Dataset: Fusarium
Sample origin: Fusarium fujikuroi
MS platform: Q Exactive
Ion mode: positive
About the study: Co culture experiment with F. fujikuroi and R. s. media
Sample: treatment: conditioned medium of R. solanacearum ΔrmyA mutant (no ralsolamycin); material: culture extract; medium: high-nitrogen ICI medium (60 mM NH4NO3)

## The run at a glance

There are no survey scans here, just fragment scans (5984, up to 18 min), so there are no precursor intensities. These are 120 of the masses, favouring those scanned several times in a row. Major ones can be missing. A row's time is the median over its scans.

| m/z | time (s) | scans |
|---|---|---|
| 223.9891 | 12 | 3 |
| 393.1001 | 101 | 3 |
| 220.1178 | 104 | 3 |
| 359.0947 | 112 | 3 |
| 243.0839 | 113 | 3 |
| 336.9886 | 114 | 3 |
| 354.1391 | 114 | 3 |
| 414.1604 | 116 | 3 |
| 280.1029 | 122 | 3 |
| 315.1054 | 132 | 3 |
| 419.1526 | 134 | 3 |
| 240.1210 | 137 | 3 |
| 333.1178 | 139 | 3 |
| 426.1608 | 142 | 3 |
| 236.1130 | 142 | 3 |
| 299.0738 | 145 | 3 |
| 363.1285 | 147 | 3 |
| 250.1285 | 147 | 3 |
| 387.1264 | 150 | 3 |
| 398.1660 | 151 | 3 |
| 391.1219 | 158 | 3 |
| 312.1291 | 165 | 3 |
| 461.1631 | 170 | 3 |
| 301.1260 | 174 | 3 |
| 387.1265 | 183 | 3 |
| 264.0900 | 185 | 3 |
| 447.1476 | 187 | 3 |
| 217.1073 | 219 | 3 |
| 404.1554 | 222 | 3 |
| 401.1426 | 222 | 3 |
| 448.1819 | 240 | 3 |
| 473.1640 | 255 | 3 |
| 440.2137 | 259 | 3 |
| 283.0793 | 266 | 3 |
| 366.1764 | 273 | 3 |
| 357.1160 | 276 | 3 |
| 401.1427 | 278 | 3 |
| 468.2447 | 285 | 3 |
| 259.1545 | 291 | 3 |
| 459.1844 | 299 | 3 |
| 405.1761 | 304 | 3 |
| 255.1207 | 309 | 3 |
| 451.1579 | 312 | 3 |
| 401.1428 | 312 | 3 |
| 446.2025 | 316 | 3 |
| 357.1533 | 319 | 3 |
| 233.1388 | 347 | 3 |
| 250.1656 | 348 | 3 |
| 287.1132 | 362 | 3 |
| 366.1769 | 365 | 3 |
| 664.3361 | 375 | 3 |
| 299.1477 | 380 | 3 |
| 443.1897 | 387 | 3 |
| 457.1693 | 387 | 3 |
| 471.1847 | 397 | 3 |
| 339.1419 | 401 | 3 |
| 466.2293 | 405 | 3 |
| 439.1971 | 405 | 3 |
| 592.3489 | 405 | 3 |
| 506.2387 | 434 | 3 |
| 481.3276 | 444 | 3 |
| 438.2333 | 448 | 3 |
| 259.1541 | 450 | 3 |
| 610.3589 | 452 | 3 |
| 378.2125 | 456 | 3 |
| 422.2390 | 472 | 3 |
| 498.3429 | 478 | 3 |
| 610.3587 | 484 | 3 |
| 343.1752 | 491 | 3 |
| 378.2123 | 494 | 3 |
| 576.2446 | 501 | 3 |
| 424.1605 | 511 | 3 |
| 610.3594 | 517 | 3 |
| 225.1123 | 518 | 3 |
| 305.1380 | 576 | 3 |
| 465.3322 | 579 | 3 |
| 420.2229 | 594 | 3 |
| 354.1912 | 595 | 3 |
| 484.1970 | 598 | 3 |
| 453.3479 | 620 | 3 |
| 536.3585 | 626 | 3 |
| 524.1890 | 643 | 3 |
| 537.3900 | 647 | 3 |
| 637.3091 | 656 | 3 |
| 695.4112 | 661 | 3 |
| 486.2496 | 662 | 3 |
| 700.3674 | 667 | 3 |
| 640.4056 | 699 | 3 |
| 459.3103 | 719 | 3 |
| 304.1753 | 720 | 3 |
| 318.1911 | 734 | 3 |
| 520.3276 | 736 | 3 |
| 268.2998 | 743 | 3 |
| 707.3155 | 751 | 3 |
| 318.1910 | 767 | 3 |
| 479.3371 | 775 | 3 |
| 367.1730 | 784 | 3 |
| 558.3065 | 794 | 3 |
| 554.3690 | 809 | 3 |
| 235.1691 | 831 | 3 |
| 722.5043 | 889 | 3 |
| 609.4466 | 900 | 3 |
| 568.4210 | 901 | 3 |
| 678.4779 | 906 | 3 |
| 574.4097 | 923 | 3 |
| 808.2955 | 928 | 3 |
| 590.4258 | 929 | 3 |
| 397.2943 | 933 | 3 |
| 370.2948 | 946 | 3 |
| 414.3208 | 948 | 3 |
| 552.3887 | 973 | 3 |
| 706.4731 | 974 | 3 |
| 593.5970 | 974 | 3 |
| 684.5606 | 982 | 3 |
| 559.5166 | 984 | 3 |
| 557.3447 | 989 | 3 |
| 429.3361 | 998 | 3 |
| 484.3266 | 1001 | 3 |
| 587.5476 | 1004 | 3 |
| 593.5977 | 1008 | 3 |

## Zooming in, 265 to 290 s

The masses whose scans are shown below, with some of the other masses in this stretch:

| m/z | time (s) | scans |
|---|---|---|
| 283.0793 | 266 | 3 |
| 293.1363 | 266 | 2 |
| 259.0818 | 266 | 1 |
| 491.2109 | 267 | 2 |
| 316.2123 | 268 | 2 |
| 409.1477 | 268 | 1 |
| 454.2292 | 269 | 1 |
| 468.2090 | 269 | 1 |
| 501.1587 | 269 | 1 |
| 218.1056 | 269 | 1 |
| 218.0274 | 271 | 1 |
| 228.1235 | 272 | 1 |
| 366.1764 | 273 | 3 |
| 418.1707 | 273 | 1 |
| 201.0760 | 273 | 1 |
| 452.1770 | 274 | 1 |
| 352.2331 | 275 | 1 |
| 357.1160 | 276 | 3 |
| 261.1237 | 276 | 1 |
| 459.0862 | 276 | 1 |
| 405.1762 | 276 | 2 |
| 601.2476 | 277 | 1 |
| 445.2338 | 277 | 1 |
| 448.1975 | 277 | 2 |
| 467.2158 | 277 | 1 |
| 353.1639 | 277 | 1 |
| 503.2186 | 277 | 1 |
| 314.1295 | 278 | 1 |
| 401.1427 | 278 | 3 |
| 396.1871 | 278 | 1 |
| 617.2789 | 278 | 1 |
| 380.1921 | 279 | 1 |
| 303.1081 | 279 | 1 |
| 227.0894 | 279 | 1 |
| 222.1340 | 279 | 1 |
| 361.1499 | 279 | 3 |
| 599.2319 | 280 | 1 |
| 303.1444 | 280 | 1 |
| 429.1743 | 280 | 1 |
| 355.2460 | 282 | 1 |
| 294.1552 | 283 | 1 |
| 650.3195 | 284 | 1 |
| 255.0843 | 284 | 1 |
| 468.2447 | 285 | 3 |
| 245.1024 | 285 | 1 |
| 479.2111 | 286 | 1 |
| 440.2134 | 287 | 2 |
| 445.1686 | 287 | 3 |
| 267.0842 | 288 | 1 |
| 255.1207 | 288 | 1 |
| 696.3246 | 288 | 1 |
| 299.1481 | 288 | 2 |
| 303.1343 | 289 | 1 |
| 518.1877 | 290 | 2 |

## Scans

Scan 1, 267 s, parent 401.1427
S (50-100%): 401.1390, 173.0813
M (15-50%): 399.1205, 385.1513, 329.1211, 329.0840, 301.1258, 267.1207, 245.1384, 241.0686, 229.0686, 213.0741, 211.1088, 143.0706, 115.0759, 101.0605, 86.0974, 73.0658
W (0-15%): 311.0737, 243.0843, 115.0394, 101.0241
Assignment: Small ions: 115.0394 C5H7O3+, 101.0605 C5H9O2+, 101.0241 C4H5O3+, 86.0974 C5H12N+, 73.0658 C4H9O+. Often a marker: 86.0974 (leucine or isoleucine immonium); isomers are possible.

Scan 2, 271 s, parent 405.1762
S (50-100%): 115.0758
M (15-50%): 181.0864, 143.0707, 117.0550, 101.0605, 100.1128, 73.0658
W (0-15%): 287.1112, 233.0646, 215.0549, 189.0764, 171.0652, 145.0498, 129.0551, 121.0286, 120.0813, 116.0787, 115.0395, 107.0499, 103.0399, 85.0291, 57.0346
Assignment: Candidate ion formulas, none certain: C19H25N4O6+ 0.18. Small ions: 120.0813 C8H10N+, 117.0550 C5H9O3+, 115.0395 C5H7O3+, 107.0499 C7H7O+, 103.0399 C4H7O3+, 101.0605 C5H9O2+, 100.1128 C6H14N+, 85.0291 C4H5O2+, 73.0658 C4H9O+, 57.0346 C3H5O+.

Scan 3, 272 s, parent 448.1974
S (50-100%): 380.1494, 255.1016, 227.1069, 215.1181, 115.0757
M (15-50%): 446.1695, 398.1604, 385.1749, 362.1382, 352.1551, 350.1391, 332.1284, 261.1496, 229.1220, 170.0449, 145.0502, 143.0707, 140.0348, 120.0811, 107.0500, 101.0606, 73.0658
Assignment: Ion C23H30NO8+, likely [M+H]+ of C23H29NO8; structure open. This scan alone may not settle the call. Estimated probability 0.86.
Peak assignments:
  73.0658: C4H9O+
  101.0606: C5H9O2+
  107.0500: C7H7O+
  115.0757: C6H11O2+
  120.0811: C8H10N+
  140.0348: C6H6NO3+
  145.0502: C6H9O4+
  170.0449: C7H8NO4+
  227.1069: C15H15O2+
  229.1220: C15H17O2+
  255.1016: C16H15O3+
  261.1496: C16H21O3+
  332.1284: C21H18NO3+
  350.1391: C21H20NO4+
  352.1551: C21H22NO4+
  380.1494: C22H22NO5+
  385.1749: C18H27NO8+•
  398.1604: C22H24NO6+

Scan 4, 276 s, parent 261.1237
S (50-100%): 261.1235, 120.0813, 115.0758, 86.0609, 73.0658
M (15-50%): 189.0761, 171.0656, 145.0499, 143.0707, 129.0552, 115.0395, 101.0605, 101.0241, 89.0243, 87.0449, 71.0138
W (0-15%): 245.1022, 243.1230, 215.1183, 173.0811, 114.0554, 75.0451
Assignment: Composition C14H17N2O3+; not identified further. Estimated probability 0.99.
Peak assignments:
  71.0138: C3H3O2+
  73.0658: C4H9O+
  75.0451: C3H7O2+
  86.0609: C4H8NO+
  87.0449: C4H7O2+
  89.0243: C3H5O3+
  101.0241: C4H5O3+
  101.0605: C5H9O2+
  114.0554: C5H8NO2+
  115.0395: C5H7O3+
  115.0758: C6H11O2+
  120.0813: C8H10N+
  129.0552: C6H9O3+
  215.1183: C13H15N2O+
  261.1235: C14H17N2O3+ precursor

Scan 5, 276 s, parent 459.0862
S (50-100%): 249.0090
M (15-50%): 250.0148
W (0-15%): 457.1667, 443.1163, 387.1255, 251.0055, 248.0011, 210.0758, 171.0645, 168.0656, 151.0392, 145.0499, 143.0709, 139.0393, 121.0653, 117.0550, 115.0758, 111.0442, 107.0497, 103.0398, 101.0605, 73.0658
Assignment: Candidate ion formulas, none certain: C15H20N2NaO13+ 0.14.

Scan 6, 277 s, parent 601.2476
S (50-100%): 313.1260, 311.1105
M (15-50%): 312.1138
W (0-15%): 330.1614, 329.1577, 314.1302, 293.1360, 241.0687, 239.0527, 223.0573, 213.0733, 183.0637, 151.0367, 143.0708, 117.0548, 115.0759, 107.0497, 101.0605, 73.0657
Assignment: Candidate ion formulas, none certain: C26H42NaO14+ 0.32.

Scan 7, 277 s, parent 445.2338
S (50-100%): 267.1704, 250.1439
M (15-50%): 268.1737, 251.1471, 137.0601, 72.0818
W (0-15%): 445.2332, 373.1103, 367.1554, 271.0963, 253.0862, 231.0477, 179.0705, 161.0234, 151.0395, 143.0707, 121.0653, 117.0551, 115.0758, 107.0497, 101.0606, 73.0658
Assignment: [M+H]+ of C24H32N2O6; best candidate, uncertain: JBIR-94, COc1cc(CCC(=O)NCCCCNC(=O)CCc2ccc(O)c(OC)c2)ccc1O. Estimated probability 0.66.
Peak assignments:
  72.0818: C4H10N+
  73.0658: C4H9O+
  107.0497: C7H7O+
  121.0653: C8H9O+
  137.0601: C8H9O2+
  179.0705: C10H11O3+
  250.1439: C14H20NO3+
  267.1704: C14H23N2O3+
  445.2332: C24H33N2O6+ precursor
Ranked candidates for C24H32N2O6 [M+H]+:
  JBIR-94, COc1cc(CCC(=O)NCCCCNC(=O)CCc2ccc(O)c(OC)c2)ccc1O 66%
  other 34%

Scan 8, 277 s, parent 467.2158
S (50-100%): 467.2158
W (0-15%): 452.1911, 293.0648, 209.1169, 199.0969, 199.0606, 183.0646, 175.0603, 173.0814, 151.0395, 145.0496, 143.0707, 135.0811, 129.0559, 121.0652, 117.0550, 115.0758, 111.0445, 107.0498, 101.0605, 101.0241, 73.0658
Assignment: Elutes with scan 7, and together they fit one molecule, C24H32N2O6, as [M+H]+ there and [M+Na]+ here. [M+Na]+ of C24H32N2O6; best candidate, uncertain: JBIR-94, COc1cc(CCC(=O)NCCCCNC(=O)CCc2ccc(O)c(OC)c2)ccc1O. Another ion of the same compound would help confirm this. Estimated probability 0.63.
Peak assignments:
  73.0658: C4H9O+
  101.0241: C4H5O3+
  101.0605: C5H9O2+
  107.0498: C7H7O+
  111.0445: C6H7O2+
  115.0758: C6H11O2+
  117.0550: C5H9O3+
  121.0652: C8H9O+
  129.0559: C6H9O3+
  135.0811: C9H11O+
  145.0496: C6H9O4+
  151.0395: C8H7O3+
  173.0814: C8H13O4+
  175.0603: C7H11O5+
  183.0646: C7H12NaO4+
  199.0606: C9H11O5+
  199.0969: C10H15O4+
  452.1911: C23H29N2NaO6+•
  467.2158: C24H32N2NaO6+ precursor

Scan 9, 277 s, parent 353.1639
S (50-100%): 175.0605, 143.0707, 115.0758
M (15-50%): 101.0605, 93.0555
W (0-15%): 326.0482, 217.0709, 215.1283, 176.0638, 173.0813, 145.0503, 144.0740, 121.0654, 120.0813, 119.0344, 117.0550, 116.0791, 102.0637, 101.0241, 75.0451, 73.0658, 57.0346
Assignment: Candidate ion formulas, none certain: C15H29O7S+ 0.10. Small ions: 117.0550 C5H9O3+, 101.0605 C5H9O2+, 101.0241 C4H5O3+, 93.0555 C3H9O3+, 75.0451 C3H7O2+, 73.0658 C4H9O+.

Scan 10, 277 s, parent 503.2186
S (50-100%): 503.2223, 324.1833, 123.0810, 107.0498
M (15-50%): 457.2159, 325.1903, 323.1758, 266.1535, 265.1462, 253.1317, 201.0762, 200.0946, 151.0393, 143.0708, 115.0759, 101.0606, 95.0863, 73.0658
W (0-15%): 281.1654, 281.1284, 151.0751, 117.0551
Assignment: Candidate ion formulas, none certain: C29H31N2O6+ 0.20; C26H35N2O6S+ 0.10. Neutral losses: CH2O2 to 457.2159. Small ions: 117.0551 C5H9O3+, 107.0498 C7H7O+, 101.0606 C5H9O2+, 95.0863 C7H11+, 73.0658 C4H9O+.

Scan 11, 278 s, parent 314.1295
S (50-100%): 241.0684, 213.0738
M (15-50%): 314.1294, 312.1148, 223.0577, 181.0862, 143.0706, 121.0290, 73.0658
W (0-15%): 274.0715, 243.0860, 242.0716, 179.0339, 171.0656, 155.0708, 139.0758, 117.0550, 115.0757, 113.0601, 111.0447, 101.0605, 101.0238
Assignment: Small ions: 101.0605 C5H9O2+, 101.0238 C4H5O3+, 73.0658 C4H9O+.

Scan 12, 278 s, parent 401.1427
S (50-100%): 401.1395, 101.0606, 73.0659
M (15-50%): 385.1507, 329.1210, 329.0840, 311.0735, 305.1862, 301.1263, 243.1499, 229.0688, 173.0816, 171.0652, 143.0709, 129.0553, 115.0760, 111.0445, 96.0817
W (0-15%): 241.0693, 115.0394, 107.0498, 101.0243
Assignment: Small ions: 115.0394 C5H7O3+, 101.0606 C5H9O2+, 101.0243 C4H5O3+, 96.0817 C6H10N+, 73.0659 C4H9O+.

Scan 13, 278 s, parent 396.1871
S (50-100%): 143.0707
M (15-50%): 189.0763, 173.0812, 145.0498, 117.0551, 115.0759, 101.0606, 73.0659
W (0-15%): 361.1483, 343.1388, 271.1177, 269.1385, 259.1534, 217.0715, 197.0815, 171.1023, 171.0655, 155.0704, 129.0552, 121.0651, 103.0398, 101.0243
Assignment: Best ion formula, uncertain: C16H30NO10+. Estimated probability 0.66.
Peak assignments:
  73.0659: C4H9O+
  101.0243: C4H5O3+
  101.0606: C5H9O2+
  103.0398: C4H7O3+
  115.0759: C6H11O2+
  117.0551: C5H9O3+
  121.0651: C8H9O+
  129.0552: C6H9O3+
  145.0498: C6H9O4+
  155.0704: C8H11O3+
  171.0655: C8H11O4+
  171.1023: C9H15O3+
  173.0812: C8H13O4+
  189.0763: C8H13O5+
  197.0815: C10H13O4+
  217.0715: C9H13O6+
  259.1534: C13H23O5+
  269.1385: C14H21O5+
  271.1177: C13H19O6+
  343.1388: C16H23O8+

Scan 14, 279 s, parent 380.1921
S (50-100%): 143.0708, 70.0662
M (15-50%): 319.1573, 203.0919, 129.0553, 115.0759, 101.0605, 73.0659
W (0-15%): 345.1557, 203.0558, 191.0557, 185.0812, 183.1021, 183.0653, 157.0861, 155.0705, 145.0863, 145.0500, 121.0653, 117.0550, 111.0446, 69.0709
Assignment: Best ion formula, uncertain: C16H30NO9+. Estimated probability 0.88.
Peak assignments:
  69.0709: C5H9+
  73.0659: C4H9O+
  101.0605: C5H9O2+
  111.0446: C6H7O2+
  115.0759: C6H11O2+
  117.0550: C5H9O3+
  121.0653: C8H9O+
  129.0553: C6H9O3+
  145.0500: C6H9O4+
  145.0863: C7H13O3+
  155.0705: C8H11O3+
  157.0861: C8H13O3+
  183.0653: C9H11O4+
  183.1021: C10H15O3+
  185.0812: C9H13O4+
  191.0557: C7H11O6+
  203.0558: C8H11O6+
  203.0919: C9H15O5+
  345.1557: C16H25O8+

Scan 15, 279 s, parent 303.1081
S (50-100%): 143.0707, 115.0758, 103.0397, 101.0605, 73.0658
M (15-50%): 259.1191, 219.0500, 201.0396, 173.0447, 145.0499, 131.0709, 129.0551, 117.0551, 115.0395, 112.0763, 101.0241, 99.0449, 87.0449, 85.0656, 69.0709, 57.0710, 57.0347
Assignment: Neutral losses: CO2 to 259.1191. Small ions: 117.0551 C5H9O3+, 115.0395 C5H7O3+, 103.0397 C4H7O3+, 101.0605 C5H9O2+, 101.0241 C4H5O3+, 99.0449 C5H7O2+, 87.0449 C4H7O2+, 85.0656 C5H9O+, 73.0658 C4H9O+, 69.0709 C5H9+, 57.0710 C4H9+, 57.0347 C3H5O+.

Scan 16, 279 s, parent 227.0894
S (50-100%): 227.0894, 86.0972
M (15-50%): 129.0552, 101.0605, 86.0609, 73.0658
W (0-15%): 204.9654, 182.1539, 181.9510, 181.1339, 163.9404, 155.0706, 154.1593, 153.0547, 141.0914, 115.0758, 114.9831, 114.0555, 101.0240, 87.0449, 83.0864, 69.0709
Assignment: Small ions: 101.0605 C5H9O2+, 101.0240 C4H5O3+, 87.0449 C4H7O2+, 86.0609 C4H8NO+, 83.0864 C6H11+, 73.0658 C4H9O+, 69.0709 C5H9+.

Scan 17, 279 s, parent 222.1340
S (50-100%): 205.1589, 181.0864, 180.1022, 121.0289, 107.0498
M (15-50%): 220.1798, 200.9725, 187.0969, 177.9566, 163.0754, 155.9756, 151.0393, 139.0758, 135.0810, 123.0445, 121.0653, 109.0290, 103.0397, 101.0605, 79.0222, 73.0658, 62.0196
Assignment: Neutral losses: H2O + NH3 to 187.0969. Small ions: 103.0397 C4H7O3+, 101.0605 C5H9O2+, 73.0658 C4H9O+.

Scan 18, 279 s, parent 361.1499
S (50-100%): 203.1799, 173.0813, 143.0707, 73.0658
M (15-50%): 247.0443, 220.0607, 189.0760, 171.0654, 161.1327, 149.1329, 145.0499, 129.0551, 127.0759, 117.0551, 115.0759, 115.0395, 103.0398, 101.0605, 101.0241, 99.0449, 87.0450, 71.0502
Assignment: Candidate ion formulas, none certain: C17H21N4O5+ 0.18. Small ions: 161.1327 C12H17+, 149.1329 C11H17+, 117.0551 C5H9O3+, 115.0395 C5H7O3+, 103.0398 C4H7O3+, 101.0605 C5H9O2+, 101.0241 C4H5O3+, 99.0449 C5H7O2+, 87.0450 C4H7O2+, 73.0658 C4H9O+, 71.0502 C4H7O+.

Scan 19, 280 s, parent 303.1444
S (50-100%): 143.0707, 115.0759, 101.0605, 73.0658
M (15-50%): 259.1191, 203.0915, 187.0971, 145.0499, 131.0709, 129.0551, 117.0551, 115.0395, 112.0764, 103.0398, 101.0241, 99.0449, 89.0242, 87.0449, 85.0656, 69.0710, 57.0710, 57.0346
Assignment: Candidate ion formulas, none certain: C15H19N4O3+ 0.15. Small ions: 117.0551 C5H9O3+, 115.0395 C5H7O3+, 112.0764 C6H10NO+, 103.0398 C4H7O3+, 101.0605 C5H9O2+, 101.0241 C4H5O3+, 99.0449 C5H7O2+, 89.0242 C3H5O3+, 87.0449 C4H7O2+, 85.0656 C5H9O+, 73.0658 C4H9O+, 69.0710 C5H9+, 57.0710 C4H9+, 57.0346 C3H5O+.

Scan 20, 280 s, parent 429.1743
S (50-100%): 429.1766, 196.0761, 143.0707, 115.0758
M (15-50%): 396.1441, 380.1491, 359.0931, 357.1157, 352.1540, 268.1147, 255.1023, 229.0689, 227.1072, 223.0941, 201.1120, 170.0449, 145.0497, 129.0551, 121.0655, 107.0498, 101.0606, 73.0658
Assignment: Small ions: 101.0606 C5H9O2+, 73.0658 C4H9O+.

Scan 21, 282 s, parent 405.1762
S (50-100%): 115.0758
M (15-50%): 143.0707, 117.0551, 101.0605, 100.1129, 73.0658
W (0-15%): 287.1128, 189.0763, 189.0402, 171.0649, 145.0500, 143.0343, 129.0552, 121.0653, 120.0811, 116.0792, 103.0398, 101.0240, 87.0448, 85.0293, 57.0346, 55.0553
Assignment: Candidate ion formulas, none certain: C19H25N4O6+ 0.17. Small ions: 120.0811 C8H10N+, 117.0551 C5H9O3+, 103.0398 C4H7O3+, 101.0605 C5H9O2+, 101.0240 C4H5O3+, 100.1129 C6H14N+, 87.0448 C4H7O2+, 85.0293 C4H5O2+, 73.0658 C4H9O+, 57.0346 C3H5O+, 55.0553 C4H7+.

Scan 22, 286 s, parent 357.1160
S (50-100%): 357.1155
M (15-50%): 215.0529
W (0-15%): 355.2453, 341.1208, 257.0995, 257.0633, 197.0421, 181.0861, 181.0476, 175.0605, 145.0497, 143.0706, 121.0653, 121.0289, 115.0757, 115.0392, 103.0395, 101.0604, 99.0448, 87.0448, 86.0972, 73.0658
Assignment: Candidate ion formulas, none certain: C14H22NaO9+ 0.28. Neutral losses: C6H8O6 to 181.0861. Small ions: 115.0392 C5H7O3+, 103.0395 C4H7O3+, 101.0604 C5H9O2+, 99.0448 C5H7O2+, 87.0448 C4H7O2+, 86.0972 C5H12N+, 73.0658 C4H9O+.

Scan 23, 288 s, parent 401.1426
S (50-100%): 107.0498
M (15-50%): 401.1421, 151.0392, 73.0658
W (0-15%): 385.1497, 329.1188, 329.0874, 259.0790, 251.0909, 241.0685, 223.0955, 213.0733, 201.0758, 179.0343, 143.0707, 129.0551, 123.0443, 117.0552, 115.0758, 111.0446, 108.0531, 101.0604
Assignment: Candidate ion formulas, none certain: C16H26NaO10+ 0.13. Small ions: 117.0552 C5H9O3+, 107.0498 C7H7O+, 101.0604 C5H9O2+, 73.0658 C4H9O+.

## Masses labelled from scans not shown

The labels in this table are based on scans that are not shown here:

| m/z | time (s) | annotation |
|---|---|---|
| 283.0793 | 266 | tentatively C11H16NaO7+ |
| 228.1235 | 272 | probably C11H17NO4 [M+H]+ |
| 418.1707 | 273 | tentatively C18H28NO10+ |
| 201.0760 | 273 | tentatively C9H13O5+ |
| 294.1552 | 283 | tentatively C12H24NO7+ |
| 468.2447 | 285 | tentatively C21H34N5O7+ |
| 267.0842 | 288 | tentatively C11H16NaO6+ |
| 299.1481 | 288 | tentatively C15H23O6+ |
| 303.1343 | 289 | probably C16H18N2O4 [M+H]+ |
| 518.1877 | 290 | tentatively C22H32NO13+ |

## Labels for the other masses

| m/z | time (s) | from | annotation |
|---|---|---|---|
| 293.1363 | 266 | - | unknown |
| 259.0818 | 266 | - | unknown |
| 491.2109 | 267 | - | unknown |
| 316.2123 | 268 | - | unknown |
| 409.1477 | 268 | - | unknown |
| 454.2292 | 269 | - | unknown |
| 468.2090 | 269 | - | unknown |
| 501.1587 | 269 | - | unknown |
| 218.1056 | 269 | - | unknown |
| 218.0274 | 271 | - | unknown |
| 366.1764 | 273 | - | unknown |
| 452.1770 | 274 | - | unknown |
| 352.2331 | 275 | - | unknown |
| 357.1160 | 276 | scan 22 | unknown |
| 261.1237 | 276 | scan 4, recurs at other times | C14H17N2O3+ (perhaps background, or a peak's tail) |
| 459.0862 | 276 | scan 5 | unknown |
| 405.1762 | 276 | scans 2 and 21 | unknown |
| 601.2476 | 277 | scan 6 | unknown |
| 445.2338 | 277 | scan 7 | tentatively JBIR-94, C24H32N2O6 [M+H]+ |
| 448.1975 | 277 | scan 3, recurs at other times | probably C23H29NO8 [M+H]+ (perhaps background, or a peak's tail) |
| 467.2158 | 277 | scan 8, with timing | probably [M+Na]+ of the molecule that gives 445.2338 (tentatively JBIR-94) |
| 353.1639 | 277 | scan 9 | unknown |
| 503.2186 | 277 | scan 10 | unknown |
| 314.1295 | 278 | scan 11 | unknown |
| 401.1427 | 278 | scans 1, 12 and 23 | unknown |
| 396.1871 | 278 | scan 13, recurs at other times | tentatively C16H30NO10+ (perhaps background, or a peak's tail) |
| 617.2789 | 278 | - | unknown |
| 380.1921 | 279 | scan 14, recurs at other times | tentatively C16H30NO9+ (perhaps background, or a peak's tail) |
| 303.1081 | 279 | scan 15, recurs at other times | unknown (perhaps background, or a peak's tail) |
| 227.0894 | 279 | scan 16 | unknown |
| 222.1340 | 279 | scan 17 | unknown |
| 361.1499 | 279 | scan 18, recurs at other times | unknown (perhaps background, or a peak's tail) |
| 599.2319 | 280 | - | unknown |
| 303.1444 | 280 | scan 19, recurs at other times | unknown (perhaps background, or a peak's tail) |
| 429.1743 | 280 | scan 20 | unknown |
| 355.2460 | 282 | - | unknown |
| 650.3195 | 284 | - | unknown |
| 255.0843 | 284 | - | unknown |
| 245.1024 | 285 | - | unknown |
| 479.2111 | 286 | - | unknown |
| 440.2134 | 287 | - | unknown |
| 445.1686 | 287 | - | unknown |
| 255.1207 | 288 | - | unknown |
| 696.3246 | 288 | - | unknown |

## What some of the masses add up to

- At 277 s, 2 masses probably come from one molecule, tentatively JBIR-94 (C24H32N2O6): 445.2338 [M+H]+ and 467.2158 [M+Na]+.